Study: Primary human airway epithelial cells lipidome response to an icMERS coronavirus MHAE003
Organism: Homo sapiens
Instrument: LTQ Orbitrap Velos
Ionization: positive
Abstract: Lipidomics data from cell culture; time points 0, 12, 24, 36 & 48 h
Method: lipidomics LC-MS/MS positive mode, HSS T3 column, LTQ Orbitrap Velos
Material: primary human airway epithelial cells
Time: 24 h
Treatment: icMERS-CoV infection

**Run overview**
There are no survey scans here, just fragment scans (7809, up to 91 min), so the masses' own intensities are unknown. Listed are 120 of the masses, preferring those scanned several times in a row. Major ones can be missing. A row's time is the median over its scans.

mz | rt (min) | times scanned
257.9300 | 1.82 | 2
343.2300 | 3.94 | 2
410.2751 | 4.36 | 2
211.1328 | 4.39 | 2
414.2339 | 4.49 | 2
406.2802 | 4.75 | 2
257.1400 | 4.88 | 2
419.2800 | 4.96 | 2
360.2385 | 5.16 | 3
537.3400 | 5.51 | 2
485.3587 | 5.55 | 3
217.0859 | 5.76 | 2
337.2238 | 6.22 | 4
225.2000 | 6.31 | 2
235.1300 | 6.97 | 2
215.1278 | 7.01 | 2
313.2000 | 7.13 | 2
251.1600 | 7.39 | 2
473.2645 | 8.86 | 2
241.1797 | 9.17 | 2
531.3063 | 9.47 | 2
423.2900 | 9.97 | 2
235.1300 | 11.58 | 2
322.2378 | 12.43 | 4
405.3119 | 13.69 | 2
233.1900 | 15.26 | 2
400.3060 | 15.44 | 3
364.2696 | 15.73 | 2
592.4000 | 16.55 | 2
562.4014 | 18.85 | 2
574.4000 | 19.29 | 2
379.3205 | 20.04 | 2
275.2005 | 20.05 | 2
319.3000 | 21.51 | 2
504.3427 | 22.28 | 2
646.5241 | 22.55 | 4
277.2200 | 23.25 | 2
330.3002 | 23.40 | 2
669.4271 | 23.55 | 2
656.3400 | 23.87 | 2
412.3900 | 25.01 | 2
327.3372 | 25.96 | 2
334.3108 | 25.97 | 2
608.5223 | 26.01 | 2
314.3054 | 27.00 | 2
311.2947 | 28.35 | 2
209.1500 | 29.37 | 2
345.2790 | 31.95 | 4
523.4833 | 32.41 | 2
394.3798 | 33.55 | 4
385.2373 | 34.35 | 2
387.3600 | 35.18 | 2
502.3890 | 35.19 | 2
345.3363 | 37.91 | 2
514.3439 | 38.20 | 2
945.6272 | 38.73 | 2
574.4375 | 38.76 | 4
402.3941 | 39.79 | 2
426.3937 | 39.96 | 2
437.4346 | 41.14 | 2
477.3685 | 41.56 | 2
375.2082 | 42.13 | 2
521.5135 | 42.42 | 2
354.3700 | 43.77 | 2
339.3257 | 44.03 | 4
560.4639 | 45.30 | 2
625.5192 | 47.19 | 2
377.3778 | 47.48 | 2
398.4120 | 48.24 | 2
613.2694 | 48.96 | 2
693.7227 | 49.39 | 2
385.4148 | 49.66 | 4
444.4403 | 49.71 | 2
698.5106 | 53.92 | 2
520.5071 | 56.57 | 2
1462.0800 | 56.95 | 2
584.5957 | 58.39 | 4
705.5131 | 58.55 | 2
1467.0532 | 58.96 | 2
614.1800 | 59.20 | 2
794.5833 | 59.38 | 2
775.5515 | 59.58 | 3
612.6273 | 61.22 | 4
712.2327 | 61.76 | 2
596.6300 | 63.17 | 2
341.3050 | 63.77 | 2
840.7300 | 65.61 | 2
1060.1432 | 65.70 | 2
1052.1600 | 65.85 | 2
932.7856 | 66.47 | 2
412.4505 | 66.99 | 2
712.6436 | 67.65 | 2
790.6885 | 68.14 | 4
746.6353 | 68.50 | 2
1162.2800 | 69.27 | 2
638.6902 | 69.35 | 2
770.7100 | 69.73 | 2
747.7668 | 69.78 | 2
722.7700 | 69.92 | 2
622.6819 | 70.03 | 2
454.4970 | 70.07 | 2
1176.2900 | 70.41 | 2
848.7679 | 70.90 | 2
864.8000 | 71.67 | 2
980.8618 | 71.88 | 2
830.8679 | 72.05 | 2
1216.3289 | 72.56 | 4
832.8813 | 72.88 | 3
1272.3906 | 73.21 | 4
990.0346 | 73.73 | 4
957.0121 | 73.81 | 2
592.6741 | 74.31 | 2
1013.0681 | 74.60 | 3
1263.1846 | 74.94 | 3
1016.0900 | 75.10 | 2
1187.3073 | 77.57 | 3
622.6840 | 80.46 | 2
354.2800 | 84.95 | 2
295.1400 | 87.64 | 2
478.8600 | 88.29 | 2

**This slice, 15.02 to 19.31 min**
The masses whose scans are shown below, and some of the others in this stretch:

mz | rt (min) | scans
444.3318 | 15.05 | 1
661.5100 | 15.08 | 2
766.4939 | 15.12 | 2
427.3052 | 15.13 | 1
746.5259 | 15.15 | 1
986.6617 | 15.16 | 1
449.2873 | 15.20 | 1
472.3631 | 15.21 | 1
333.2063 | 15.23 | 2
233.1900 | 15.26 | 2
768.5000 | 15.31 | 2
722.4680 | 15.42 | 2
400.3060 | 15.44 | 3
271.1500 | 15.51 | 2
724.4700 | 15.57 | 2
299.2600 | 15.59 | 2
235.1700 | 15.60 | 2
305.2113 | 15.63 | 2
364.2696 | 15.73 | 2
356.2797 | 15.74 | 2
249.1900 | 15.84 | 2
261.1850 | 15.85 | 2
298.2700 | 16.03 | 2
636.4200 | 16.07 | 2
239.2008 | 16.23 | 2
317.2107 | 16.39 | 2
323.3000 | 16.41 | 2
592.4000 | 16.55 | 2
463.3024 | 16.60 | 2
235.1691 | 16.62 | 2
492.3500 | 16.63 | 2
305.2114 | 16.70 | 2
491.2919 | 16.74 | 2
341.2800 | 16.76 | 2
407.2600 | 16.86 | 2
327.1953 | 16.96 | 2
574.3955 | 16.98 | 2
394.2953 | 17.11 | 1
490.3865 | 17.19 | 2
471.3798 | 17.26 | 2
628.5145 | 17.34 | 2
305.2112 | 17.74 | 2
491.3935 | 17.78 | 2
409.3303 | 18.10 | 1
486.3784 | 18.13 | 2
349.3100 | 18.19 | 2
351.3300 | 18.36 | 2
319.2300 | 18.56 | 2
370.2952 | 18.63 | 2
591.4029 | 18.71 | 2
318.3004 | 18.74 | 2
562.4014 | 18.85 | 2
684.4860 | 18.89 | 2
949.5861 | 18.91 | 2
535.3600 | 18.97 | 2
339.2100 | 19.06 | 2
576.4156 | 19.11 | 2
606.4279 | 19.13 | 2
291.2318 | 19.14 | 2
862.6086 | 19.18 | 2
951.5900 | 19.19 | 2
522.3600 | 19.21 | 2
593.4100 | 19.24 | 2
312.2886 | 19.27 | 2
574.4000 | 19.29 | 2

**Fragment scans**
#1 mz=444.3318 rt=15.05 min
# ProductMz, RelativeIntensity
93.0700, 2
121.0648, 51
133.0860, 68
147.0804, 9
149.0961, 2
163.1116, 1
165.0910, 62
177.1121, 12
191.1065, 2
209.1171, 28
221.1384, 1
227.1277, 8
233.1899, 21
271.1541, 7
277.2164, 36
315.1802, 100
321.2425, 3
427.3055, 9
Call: [M+NH4]+ of C24H42O6, probably CC(C)(C)CC(C)(C)c1ccc(OCCOCCOCCOCCOCCO)cc1. Class: Benzene and substituted derivatives.
Peak formulas, by exact mass:
121.0648 = C8H9O+
147.0804 = C10H11O+
165.0910 = C10H13O2+
209.1171 = C12H17O3+
227.1277 = C12H19O4+
233.1899 = C16H25O+
271.1541 = C14H23O5+
315.1802 = C16H27O6+
427.3055 = C24H43O6+
Possible structures for C24H42O6 [M+NH4]+ (probability):
CC(C)(C)CC(C)(C)c1ccc(OCCOCCOCCOCCOCCO)cc1 0.71
CCCCCC(C)(C)c1ccc(OCCOCCOCCOCCOCCO)cc1 0.04
not listed 0.25

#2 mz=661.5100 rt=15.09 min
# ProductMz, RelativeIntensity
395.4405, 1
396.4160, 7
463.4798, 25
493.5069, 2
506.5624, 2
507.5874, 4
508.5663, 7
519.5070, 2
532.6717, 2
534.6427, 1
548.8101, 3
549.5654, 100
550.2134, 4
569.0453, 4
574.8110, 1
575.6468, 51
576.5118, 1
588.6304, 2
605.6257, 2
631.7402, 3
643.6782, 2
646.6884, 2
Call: Likely inorganic or metal-containing ion.

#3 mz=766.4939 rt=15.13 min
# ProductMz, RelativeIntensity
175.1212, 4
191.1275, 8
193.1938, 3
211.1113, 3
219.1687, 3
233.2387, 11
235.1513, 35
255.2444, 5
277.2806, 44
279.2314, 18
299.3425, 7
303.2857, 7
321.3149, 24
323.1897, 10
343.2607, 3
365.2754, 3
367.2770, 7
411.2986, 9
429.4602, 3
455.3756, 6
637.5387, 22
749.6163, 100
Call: Composition C38H72NO14+; not identified further. A better scan would help confirm this. Some main peaks are unassigned, so the spectrum may be mixed.

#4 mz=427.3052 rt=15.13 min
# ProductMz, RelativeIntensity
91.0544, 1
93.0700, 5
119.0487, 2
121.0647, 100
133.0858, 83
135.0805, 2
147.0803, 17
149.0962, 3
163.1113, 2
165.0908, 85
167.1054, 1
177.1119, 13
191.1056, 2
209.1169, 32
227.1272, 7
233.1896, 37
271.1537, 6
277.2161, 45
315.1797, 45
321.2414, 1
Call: Appears at about the same time as scan 1, and the two masses fit one molecule, C24H42O6, as [M+NH4]+ there and [M+H]+ here. [M+H]+ of C24H42O6; best candidate, uncertain: CC(C)(C)CC(C)(C)c1ccc(OCCOCCOCCOCCOCCO)cc1. Class: Benzene and substituted derivatives.
Peak formulas, by exact mass:
93.0700 = C7H9+
121.0647 = C8H9O+
147.0803 = C10H11O+
165.0908 = C10H13O2+
209.1169 = C12H17O3+
227.1272 = C12H19O4+
233.1896 = C16H25O+
271.1537 = C14H23O5+
277.2161 = C18H29O2+
315.1797 = C16H27O6+
Possible structures for C24H42O6 [M+H]+ (probability):
CC(C)(C)CC(C)(C)c1ccc(OCCOCCOCCOCCOCCO)cc1 0.69
CCCCCC(C)(C)c1ccc(OCCOCCOCCOCCOCCO)cc1 0.04
not listed 0.27

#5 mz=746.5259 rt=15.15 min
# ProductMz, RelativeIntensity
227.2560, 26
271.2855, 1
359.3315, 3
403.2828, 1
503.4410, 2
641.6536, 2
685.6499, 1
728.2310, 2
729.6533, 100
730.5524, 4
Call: Ion formula probably C36H76NO14+. A better scan would help confirm this. Some main peaks are unassigned, so the spectrum may be mixed.

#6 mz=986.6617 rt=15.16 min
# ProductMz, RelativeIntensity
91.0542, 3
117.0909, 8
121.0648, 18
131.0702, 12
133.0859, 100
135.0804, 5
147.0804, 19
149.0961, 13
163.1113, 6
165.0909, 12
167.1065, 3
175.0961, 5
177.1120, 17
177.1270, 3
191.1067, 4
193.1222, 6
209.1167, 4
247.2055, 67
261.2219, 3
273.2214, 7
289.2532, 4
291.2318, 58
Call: [M+NH4]+ of C49H92O18; best candidate, uncertain: CCCCCCCCCc1ccc(OCCOCCOCCOCCOCCOCCOCCOCCOCCOCCOCCOCCOCCOCCOCCOCCOCCO)cc1.
Peak formulas, by exact mass:
117.0909 = C6H13O2+
121.0648 = C8H9O+
131.0702 = C6H11O3+
133.0859 = C6H13O3+
135.0804 = C9H11O+
147.0804 = C10H11O+
149.0961 = C10H13O+
163.1113 = C11H15O+
165.0909 = C10H13O2+
175.0961 = C8H15O4+
177.1120 = C8H17O4+
191.1067 = C12H15O2+
193.1222 = C12H17O2+
247.2055 = C17H27O+
273.2214 = C19H29O+
291.2318 = C19H31O2+
Possible structures for C49H92O18 [M+NH4]+ (probability):
CCCCCCCCCc1ccc(OCCOCCOCCOCCOCCOCCOCCOCCOCCOCCOCCOCCOCCOCCOCCOCCOCCO)cc1 0.60
not listed 0.40

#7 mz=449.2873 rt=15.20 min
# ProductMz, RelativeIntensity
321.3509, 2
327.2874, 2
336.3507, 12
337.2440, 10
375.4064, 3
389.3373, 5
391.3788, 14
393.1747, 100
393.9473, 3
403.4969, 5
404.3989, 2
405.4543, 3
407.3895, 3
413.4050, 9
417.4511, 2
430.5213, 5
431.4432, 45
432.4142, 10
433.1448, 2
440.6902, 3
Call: Composition C24H42NaO6+; not identified further. Another ion of the same compound would help confirm this.

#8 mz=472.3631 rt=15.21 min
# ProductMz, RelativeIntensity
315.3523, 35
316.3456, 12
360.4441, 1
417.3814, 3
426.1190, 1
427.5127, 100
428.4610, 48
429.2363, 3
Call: Ion formula probably C26H50NO6+. A better scan would help confirm this. Some main peaks are unassigned, so the spectrum may be mixed.

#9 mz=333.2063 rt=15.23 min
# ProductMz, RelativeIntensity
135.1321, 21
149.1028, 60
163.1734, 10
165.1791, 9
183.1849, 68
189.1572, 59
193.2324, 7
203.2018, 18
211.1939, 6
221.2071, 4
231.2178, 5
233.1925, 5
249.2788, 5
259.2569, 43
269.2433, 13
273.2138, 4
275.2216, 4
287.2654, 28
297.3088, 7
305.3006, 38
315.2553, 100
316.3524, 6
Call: Composition C20H29O4+; not identified further. A better scan would help confirm this. Some main peaks are unassigned, so the spectrum may be mixed.

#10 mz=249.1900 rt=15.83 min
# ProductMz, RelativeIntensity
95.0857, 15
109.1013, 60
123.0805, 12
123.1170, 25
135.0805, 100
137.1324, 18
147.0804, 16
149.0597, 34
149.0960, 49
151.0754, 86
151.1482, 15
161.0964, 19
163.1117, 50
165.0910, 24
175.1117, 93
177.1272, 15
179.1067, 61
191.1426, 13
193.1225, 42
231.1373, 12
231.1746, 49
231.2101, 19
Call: No confident match or formula.

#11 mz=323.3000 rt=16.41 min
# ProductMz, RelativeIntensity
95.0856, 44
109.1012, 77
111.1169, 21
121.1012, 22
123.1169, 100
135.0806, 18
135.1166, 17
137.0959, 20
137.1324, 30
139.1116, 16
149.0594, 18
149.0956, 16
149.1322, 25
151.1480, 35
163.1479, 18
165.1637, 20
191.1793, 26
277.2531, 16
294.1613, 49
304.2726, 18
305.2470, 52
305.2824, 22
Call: Low-mass fragments fit 123.1169 C9H15+, 121.1012 C9H13+, 111.1169 C8H15+, 109.1012 C8H13+, 95.0856 C7H11+.

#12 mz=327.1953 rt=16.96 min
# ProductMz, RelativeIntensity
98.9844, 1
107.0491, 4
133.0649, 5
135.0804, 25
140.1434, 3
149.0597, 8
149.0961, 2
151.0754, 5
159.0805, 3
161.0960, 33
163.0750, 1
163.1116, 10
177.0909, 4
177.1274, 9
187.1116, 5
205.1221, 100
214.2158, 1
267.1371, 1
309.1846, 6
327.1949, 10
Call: Composition C21H27O3+; not identified further.
Peak formulas, by exact mass:
133.0649 = C9H9O+
135.0804 = C9H11O+
149.0597 = C9H9O2+
151.0754 = C9H11O2+
161.0960 = C11H13O+
163.1116 = C11H15O+
177.0909 = C11H13O2+
177.1274 = C12H17O+
187.1116 = C13H15O+
205.1221 = C13H17O2+
309.1846 = C21H25O2+
327.1949 = C21H27O3+ (precursor)

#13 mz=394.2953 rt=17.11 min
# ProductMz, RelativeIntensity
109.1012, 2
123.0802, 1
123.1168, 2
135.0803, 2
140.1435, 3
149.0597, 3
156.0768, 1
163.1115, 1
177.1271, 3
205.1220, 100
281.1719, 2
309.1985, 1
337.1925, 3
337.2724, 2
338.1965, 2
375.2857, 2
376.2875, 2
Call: Ion formula probably C23H40NO4+.
Peak formulas, by exact mass:
205.1220 = C13H17O2+

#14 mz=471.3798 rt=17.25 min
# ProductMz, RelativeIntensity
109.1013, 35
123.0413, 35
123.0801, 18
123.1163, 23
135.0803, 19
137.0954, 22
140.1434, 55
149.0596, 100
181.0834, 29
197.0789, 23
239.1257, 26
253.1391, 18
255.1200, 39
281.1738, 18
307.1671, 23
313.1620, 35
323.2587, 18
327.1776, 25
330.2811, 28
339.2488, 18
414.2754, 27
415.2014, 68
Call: Low-mass fragments fit 140.1434 C9H18N+, 123.1163 C9H15+, 109.1013 C8H13+.

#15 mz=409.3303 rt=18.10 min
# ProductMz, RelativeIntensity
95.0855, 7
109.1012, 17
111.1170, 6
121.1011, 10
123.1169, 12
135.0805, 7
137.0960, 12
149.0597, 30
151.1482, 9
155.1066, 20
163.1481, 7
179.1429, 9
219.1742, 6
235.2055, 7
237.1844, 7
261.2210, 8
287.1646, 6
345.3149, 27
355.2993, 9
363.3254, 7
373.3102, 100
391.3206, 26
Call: Composition C25H45O4+; not identified further.
Peak formulas, by exact mass:
95.0855 = C7H11+
109.1012 = C8H13+
111.1170 = C8H15+
121.1011 = C9H13+
123.1169 = C9H15+
135.0805 = C9H11O+
137.0960 = C9H13O+
149.0597 = C9H9O2+
151.1482 = C11H19+
155.1066 = C9H15O2+
163.1481 = C12H19+
179.1429 = C12H19O+
219.1742 = C15H23O+
235.2055 = C16H27O+
237.1844 = C15H25O2+
261.2210 = C18H29O+
345.3149 = C24H41O+
355.2993 = C25H39O+
363.3254 = C24H43O2+
373.3102 = C25H41O2+
391.3206 = C25H43O3+

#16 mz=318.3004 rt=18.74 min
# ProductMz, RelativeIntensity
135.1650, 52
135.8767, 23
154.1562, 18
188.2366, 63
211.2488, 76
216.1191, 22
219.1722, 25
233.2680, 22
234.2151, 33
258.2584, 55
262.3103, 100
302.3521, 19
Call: Ion formula probably C18H40NO3+.

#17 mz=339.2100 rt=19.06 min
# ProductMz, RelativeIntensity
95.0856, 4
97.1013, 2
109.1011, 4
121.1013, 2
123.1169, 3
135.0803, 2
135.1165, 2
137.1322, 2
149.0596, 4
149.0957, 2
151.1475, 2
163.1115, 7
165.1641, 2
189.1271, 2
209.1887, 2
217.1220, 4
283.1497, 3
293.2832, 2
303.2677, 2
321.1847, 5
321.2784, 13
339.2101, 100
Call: Low-mass fragments fit 165.1641 C12H21+, 151.1475 C11H19+, 137.1322 C10H17+, 135.1165 C10H15+, 123.1169 C9H15+, 121.1013 C9H13+, 109.1011 C8H13+, 97.1013 C7H13+, 95.0856 C7H11+.

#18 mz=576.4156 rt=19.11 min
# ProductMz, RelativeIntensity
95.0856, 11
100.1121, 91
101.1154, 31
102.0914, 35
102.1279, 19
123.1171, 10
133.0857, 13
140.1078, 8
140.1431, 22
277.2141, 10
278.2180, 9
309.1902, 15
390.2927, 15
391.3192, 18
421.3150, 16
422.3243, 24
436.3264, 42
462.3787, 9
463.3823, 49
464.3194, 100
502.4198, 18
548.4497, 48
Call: Low-mass fragments fit 140.1431 C9H18N+, 140.1078 C8H14NO+, 123.1171 C9H15+, 102.1279 C6H16N+, 100.1121 C6H14N+, 95.0856 C7H11+.

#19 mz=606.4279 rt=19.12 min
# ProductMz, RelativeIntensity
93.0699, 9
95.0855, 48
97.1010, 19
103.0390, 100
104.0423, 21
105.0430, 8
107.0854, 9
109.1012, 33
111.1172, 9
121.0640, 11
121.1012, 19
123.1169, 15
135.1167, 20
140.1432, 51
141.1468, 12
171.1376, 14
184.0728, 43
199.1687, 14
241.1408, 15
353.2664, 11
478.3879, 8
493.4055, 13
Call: Low-mass fragments fit 140.1432 C9H18N+, 135.1167 C10H15+, 123.1169 C9H15+, 121.1012 C9H13+, 111.1172 C8H15+, 109.1012 C8H13+, 107.0854 C8H11+, 103.0390 C4H7O3+, 97.1010 C7H13+, 95.0855 C7H11+, 93.0699 C7H9+.

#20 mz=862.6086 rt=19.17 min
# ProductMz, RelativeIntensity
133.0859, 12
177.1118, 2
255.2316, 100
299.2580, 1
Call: [M+NH4]+ of C42H84O16; a weak lead is CCCCCCCCCCCCCC(=O)OCCOCCOCCOCCOCCOCCOCCOCCOCCOCCOCCOCCOCCOCCO or something close to it. Class: Fatty Acyls.
Peak formulas, by exact mass:
133.0859 = C6H13O3+
255.2316 = C16H31O2+

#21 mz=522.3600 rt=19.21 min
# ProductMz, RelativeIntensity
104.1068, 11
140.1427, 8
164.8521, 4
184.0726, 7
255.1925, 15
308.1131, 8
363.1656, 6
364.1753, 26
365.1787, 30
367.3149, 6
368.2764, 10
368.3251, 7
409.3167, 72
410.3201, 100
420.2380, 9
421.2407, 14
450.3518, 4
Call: Low-mass fragments fit 140.1427 C9H18N+, 104.1068 C5H14NO+.

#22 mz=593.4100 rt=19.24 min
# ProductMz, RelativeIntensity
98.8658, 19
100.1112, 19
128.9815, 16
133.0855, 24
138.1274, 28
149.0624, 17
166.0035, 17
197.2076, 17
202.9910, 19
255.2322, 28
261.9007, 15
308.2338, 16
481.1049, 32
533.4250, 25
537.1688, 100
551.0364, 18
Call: Low-mass fragments fit 138.1274 C9H16N+, 100.1112 C6H14N+.

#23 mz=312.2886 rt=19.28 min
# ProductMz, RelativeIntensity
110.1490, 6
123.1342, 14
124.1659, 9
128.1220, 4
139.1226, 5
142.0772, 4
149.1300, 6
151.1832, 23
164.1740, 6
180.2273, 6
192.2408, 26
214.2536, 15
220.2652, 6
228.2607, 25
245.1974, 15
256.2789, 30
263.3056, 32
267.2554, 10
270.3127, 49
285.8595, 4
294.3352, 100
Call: Ion formula probably C19H38NO2+. Some main peaks are unassigned, so the spectrum may be mixed.

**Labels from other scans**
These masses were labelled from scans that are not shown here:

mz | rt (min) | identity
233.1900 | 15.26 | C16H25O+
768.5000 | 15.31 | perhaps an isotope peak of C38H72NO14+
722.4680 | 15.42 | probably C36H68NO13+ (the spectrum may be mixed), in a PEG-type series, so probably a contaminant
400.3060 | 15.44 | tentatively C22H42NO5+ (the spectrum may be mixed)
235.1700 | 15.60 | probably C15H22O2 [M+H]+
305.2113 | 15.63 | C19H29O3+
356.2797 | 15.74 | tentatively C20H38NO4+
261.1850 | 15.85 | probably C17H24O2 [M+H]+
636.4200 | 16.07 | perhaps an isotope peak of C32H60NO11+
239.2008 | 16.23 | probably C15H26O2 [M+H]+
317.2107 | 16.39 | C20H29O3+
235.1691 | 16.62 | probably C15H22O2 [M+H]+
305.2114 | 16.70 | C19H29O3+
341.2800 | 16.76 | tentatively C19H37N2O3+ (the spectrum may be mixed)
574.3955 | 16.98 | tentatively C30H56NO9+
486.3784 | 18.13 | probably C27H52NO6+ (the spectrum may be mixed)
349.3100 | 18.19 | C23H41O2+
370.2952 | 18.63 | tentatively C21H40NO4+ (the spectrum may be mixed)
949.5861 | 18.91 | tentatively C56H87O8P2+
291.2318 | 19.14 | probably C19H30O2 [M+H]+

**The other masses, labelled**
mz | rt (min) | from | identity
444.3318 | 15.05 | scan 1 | likely CC(C)(C)CC(C)(C)c1ccc(OCCOCCOCCOCCOCCO)cc1, C24H42O6 [M+NH4]+, usually a lab contaminant
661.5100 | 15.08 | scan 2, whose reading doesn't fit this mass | unknown
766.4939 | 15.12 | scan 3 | probably C38H72NO14+ (the spectrum may be mixed), in a PEG-type series, so probably a contaminant
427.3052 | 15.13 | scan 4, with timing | probably [M+H]+ of the molecule that gives 444.3318 (likely CC(C)(C)CC(C)(C)c1ccc(OCCOCCOCCOCCOCCO)cc1), usually a lab contaminant
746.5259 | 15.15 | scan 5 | tentatively C36H76NO14+ (the spectrum may be mixed)
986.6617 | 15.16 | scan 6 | tentatively CCCCCCCCCc1ccc(OCCOCCOCCOCCOCCOCCOCCOCCOCCOCCOCCOCCOCCOCCOCCOCCOCCO)cc1, C49H92O18 [M+NH4]+, usually a lab contaminant
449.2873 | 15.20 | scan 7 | probably C24H42NaO6+
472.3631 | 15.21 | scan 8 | tentatively C26H50NO6+ (the spectrum may be mixed)
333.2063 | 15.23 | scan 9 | probably C20H29O4+ (the spectrum may be mixed)
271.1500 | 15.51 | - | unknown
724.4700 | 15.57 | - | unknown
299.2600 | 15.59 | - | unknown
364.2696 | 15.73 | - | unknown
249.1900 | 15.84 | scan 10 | unknown
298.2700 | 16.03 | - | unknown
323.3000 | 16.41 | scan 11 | unknown
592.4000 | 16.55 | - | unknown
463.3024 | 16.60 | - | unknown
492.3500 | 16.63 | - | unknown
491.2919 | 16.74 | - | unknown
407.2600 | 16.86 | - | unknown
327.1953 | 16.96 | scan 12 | C21H27O3+
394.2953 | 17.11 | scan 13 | tentatively C23H40NO4+
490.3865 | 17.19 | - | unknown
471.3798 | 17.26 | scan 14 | unknown
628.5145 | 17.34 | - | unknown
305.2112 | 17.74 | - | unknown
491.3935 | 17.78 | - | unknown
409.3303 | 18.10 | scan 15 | C25H45O4+
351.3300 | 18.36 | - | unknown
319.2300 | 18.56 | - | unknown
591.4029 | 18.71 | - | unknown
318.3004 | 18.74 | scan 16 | tentatively C18H40NO3+
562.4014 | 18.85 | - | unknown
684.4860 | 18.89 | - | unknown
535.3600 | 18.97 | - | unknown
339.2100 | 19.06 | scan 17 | unknown
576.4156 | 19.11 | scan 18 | unknown
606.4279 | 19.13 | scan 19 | unknown
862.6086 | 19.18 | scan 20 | tentatively CCCCCCCCCCCCCC(=O)OCCOCCOCCOCCOCCOCCOCCOCCOCCOCCOCCOCCOCCOCCO or an isomer, C42H84O16 [M+NH4]+, usually a lab contaminant
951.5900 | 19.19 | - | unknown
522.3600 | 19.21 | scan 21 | unknown
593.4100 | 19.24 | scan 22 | unknown
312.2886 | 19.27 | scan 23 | tentatively C19H38NO2+ (the spectrum may be mixed)
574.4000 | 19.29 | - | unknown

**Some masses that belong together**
- At 15.05 min, 2 masses probably come from one molecule, likely CC(C)(C)CC(C)(C)c1ccc(OCCOCCOCCOCCOCCO)cc1 (C24H42O6), usually a lab contaminant: 444.3318 [M+NH4]+ and 427.3052 [M+H]+.